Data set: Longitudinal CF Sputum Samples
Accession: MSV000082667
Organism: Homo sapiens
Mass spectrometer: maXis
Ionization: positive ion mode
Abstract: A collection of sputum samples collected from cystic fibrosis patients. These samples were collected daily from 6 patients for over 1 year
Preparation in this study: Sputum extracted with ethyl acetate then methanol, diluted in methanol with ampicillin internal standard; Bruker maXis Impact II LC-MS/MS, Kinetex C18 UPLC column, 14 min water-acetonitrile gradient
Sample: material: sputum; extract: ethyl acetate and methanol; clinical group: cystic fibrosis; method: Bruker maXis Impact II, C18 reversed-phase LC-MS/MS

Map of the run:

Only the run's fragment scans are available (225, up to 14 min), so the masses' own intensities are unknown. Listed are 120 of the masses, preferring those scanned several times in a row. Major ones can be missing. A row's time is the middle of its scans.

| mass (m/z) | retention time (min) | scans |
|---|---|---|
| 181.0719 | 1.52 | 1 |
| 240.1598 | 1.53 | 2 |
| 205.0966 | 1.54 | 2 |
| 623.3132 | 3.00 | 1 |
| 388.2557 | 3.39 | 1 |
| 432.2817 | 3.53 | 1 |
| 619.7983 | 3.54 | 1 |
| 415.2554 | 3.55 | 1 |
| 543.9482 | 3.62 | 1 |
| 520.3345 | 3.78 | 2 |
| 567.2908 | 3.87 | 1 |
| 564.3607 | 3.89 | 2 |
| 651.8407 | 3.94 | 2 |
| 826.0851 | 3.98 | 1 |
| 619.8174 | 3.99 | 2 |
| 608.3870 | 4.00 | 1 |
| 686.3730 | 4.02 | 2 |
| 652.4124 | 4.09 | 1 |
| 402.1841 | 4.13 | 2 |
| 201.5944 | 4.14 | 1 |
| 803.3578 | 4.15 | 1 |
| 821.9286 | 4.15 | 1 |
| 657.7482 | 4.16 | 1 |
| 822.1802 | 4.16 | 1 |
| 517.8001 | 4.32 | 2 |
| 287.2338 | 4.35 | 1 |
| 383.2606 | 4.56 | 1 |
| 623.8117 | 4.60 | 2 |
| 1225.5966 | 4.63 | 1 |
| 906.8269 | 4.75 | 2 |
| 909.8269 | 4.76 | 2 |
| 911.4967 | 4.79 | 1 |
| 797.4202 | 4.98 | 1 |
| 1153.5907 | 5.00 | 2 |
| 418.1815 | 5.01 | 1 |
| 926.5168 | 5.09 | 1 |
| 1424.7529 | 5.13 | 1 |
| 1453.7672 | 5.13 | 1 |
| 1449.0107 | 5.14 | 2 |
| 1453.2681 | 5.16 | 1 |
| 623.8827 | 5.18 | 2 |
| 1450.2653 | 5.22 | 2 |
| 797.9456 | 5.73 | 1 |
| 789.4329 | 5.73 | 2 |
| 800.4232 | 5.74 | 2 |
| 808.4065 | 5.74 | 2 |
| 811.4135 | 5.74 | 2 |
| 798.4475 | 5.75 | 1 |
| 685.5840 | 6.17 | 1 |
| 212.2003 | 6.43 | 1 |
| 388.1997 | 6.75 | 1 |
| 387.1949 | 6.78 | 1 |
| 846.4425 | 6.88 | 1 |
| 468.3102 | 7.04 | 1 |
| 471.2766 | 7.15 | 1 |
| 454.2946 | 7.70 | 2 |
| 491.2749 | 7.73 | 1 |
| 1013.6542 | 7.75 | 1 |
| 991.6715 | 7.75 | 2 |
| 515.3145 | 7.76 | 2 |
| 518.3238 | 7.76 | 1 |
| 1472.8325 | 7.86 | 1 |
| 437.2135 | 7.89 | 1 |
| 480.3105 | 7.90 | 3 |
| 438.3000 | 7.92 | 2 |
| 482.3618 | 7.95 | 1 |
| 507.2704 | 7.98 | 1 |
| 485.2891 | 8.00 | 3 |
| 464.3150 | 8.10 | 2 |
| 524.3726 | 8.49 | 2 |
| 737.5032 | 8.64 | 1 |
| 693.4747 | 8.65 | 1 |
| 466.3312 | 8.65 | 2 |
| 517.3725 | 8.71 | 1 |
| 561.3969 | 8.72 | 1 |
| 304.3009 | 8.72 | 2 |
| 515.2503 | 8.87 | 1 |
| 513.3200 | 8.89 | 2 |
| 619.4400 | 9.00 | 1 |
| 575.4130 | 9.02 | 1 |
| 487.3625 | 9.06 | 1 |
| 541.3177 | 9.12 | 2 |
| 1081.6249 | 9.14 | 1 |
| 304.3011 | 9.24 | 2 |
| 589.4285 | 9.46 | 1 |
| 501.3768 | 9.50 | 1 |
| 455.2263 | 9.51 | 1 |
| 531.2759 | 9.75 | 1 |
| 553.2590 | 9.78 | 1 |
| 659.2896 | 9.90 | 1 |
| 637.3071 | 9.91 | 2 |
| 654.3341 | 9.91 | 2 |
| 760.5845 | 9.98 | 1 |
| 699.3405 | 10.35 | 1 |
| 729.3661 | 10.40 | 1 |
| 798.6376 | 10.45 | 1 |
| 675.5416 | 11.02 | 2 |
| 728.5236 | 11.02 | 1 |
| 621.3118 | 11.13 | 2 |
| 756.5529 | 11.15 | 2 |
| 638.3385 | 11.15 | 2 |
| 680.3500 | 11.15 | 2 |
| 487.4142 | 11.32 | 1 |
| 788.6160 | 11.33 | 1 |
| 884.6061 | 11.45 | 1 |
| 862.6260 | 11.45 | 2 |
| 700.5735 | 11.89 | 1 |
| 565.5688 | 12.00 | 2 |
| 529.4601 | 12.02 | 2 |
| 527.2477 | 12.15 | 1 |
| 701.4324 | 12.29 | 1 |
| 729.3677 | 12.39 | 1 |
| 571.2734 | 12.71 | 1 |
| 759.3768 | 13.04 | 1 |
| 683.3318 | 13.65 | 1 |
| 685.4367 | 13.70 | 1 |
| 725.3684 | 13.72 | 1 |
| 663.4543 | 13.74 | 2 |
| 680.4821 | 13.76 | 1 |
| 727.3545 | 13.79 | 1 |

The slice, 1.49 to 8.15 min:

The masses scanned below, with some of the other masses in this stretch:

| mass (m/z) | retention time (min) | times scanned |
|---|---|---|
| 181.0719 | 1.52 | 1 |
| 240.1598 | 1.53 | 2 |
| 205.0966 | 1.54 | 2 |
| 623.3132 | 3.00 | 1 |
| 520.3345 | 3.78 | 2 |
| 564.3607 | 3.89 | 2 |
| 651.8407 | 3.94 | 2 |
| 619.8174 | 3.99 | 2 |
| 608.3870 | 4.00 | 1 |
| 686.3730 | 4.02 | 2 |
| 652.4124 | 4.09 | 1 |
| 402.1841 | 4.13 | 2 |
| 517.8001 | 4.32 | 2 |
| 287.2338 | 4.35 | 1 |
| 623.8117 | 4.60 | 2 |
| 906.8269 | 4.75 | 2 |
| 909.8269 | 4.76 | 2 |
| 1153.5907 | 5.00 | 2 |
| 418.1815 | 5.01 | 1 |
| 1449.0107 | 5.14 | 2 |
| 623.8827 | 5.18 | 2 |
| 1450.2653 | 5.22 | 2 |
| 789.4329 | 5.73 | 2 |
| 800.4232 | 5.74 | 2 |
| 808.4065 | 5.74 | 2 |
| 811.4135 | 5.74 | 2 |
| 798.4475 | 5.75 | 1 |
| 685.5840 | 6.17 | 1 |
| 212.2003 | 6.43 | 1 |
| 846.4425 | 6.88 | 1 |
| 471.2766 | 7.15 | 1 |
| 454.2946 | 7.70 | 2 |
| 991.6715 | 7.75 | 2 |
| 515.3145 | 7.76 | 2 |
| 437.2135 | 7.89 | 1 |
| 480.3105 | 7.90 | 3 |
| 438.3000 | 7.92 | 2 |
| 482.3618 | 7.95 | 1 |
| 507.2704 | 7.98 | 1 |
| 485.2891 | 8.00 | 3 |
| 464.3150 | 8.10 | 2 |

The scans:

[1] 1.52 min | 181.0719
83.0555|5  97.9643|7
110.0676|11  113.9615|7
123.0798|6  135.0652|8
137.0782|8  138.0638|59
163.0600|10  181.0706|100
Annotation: Ion formula probably C7H9N4O2+. A better scan would help confirm this.

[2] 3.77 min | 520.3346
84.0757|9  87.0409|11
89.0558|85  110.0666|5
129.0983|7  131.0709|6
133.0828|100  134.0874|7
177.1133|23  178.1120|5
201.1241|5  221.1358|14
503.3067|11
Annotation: Ion formula probably C22H50NO12+. A better scan would help confirm this. Much of the strong signal is not assigned to this ion.

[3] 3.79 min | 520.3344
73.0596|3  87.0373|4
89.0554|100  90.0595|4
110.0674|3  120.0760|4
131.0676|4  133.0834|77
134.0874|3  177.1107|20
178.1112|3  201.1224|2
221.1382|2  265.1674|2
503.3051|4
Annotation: Ion formula probably C22H50NO12+. A better scan would help confirm this. Much of the strong signal is not assigned to this ion.

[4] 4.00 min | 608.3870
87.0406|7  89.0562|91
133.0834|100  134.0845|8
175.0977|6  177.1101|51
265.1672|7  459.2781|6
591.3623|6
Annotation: Ion formula probably C26H58NO14+. The call may need more than this one scan. Much of the strong signal is not assigned to this ion.

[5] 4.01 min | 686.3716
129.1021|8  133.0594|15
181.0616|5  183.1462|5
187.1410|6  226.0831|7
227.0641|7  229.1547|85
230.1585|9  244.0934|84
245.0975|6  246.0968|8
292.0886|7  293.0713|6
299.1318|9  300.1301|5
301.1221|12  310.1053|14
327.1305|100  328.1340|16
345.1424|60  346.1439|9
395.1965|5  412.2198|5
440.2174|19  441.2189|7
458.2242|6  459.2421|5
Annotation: Ion C30H52N7O11+, likely [M+H]+ of C30H51N7O11; structure open. Estimated probability 0.79.
Peaks:
  129.1021 C6H13N2O+
  229.1547 C11H21N2O3+
  327.1305 C13H19N4O6+
  412.2198 C18H30N5O6+
  458.2242 C19H32N5O8+

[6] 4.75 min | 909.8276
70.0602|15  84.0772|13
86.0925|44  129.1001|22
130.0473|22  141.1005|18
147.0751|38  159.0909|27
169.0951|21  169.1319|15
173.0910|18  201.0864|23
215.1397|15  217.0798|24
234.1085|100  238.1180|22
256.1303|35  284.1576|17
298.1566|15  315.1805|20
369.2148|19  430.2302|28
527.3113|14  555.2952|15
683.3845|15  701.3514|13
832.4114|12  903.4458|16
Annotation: Fragments with one fitting formula: 173.0910 C7H13N2O3+, 159.0909 C10H11N2+. Commonly read as 159.0909 (tryptophan immonium), though other structures fit.

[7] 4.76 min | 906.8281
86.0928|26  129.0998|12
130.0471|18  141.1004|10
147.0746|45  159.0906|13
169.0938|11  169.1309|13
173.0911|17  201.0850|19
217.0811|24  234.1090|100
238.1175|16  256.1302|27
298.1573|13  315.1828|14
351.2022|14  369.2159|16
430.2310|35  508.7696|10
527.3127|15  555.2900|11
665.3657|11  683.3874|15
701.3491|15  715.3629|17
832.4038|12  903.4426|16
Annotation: Fragments with one fitting formula: 173.0911 C7H13N2O3+, 159.0906 C10H11N2+.

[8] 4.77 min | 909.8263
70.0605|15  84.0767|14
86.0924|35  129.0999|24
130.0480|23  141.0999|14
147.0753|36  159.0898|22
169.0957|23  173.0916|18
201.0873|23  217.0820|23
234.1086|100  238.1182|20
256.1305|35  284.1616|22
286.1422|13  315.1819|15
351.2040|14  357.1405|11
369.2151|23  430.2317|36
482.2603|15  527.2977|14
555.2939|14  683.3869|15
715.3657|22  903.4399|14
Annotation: Fragments with one fitting formula: 173.0916 C7H13N2O3+, 147.0753 C5H11N2O3+.

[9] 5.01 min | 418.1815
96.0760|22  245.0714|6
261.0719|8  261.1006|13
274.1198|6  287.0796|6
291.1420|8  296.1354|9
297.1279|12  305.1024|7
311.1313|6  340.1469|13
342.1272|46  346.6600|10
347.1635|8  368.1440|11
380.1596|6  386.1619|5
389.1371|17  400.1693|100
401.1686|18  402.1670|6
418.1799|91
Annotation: Tentative formulas, best first: C21H28N3O4S+ 0.45. Losses from the precursor: H2O to 400.1693.

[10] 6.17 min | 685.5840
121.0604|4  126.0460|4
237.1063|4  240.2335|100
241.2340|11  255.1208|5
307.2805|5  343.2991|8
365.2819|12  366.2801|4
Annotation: Composition C38H77N4O6+; not identified further.

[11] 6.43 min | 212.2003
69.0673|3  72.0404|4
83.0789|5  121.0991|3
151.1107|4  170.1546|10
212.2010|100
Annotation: Composition C13H26NO+; not identified further. A better scan would help confirm this.

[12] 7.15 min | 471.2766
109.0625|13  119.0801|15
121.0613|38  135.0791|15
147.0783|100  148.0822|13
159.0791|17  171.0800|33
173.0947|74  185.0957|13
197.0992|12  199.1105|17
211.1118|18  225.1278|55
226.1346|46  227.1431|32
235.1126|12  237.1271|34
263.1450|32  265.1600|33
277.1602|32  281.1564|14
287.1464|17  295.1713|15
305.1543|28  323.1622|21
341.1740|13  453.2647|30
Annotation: Composition C28H39O6+; not identified further. Estimated probability 0.99. Likely class: Steroids and steroid derivatives.
Peaks:
  159.0791 C11H11O+
  171.0800 C12H11O+
  173.0947 C12H13O+
  185.0957 C13H13O+
  199.1105 C14H15O+
  211.1118 C15H15O+
  225.1278 C16H17O+
  226.1346 C16H18O+•
  227.1431 C16H19O+
  235.1126 C17H15O+
  237.1271 C17H17O+
  323.1622 C21H23O3+ loss of C7H16O3
  341.1740 C21H25O4+ loss of C7H14O2
  453.2647 C28H37O5+ loss of H2O

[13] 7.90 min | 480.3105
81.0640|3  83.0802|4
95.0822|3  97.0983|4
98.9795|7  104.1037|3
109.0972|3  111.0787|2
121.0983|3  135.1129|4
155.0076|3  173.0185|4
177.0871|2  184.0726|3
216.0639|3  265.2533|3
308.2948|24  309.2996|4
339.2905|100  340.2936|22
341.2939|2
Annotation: lysophosphatidylethanolamine; LPE 18:1; C23H46NO7P; [M+H]+.
Peaks:
  308.2948 C20H38NO+ loss of C3H9O6P
  339.2905 C21H39O3+ loss of C2H8NO4P

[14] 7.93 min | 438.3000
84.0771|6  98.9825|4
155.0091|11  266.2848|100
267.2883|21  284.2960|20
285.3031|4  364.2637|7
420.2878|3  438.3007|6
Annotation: C21H44NO6P, seen as [M+H]+: LPE O-16:1. Class: ether lysophosphatidylethanolamine.
Peaks:
  155.0091 C3H8O5P+
  266.2848 C18H36N+ loss of C3H9O6P
  284.2960 C18H38NO+ loss of C3H7O5P
  438.3007 precursor

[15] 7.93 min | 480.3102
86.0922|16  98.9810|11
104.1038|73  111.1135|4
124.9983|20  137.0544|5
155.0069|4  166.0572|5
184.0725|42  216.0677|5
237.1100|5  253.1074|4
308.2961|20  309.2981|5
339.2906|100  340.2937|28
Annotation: Composition C23H47NO7P+; not identified further. A better scan would help confirm this. Estimated probability 0.94.
Peaks:
  184.0725 C5H15NO4P+
  308.2961 C20H38NO+ loss of C3H9O6P
  339.2906 C21H39O3+ loss of C2H8NO4P

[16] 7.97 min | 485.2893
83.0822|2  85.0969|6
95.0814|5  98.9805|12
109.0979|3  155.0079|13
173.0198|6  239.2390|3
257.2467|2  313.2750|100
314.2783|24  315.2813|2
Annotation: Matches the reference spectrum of LPG 16:0: C22H45O9P, ion [M+H]+. Compound class: lysophosphatidylglycerol.
Peaks:
  173.0198 C3H10O6P+
  257.2467 C16H33O2+
  313.2750 C19H37O3+ loss of C3H9O6P

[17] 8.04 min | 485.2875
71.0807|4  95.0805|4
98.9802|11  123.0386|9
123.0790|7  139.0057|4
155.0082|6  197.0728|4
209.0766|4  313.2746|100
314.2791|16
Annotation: Probably LPG 16:0, C22H45O9P, as [M+H]+. This ion alone may not settle the call. Estimated probability 0.71.
Peaks:
  313.2746 C19H37O3+ loss of C3H9O6P

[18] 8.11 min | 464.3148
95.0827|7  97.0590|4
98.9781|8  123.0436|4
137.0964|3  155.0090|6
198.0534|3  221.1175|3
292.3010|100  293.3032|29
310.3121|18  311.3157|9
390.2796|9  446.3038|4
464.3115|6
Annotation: C23H46NO6P, seen as [M+H]+: LPE O-18:2. Belongs to ether lysophosphatidylethanolamine.
Peaks:
  292.3010 C20H38N+ loss of C3H9O6P
  446.3038 C23H45NO5P+ loss of H2O
  464.3115 precursor

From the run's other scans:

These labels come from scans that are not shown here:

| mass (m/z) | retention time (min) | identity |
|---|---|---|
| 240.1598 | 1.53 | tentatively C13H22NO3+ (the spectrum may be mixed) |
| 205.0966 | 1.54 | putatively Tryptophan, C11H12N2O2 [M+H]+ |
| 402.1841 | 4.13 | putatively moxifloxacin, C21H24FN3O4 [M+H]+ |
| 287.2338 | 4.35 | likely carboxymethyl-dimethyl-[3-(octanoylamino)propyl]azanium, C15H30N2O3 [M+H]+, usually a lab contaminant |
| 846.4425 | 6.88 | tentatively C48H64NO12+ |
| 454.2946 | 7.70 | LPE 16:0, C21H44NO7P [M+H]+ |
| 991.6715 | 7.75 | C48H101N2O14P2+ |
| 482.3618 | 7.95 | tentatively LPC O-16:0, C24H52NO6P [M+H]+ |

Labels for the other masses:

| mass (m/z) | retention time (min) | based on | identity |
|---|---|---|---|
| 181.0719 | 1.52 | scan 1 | tentatively C7H9N4O2+ |
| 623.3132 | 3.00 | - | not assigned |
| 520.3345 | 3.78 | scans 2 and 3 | tentatively C22H50NO12+ (the spectrum may be mixed) |
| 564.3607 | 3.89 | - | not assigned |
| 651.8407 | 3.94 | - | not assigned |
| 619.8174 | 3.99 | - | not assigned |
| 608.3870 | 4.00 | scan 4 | tentatively C26H58NO14+ (the spectrum may be mixed) |
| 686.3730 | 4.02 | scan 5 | probably C30H51N7O11 [M+H]+ |
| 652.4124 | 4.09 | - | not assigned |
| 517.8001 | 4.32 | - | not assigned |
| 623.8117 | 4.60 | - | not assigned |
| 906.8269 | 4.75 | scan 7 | not assigned |
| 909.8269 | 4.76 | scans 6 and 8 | not assigned |
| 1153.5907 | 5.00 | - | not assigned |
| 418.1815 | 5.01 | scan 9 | not assigned |
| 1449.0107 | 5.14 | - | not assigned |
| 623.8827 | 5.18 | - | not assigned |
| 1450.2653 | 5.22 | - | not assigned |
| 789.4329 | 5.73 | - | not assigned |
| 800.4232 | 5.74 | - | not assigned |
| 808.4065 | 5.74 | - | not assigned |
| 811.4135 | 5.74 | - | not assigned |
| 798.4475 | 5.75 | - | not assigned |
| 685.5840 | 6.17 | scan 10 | probably C38H77N4O6+ |
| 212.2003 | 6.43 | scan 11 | probably C13H26NO+ |
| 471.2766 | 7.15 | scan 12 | C28H39O6+ |
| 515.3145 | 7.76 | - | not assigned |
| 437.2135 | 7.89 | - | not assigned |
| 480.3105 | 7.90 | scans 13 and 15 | LPE 18:1, C23H46NO7P [M+H]+ |
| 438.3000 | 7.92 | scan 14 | putatively LPE O-16:1, C21H44NO6P [M+H]+ |
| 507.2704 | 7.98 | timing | probably [M+Na]+ of the molecule that gives 485.2891 (putatively LPG 16:0) |
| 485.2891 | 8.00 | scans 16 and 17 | putatively LPG 16:0, C22H45O9P [M+H]+ |
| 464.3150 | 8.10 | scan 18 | putatively LPE O-18:2, C23H46NO6P [M+H]+ |

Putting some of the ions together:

- At 8.00 min, 2 masses probably come from one molecule, putatively LPG 16:0 (C22H45O9P): 485.2891 [M+H]+ and 507.2704 [M+Na]+.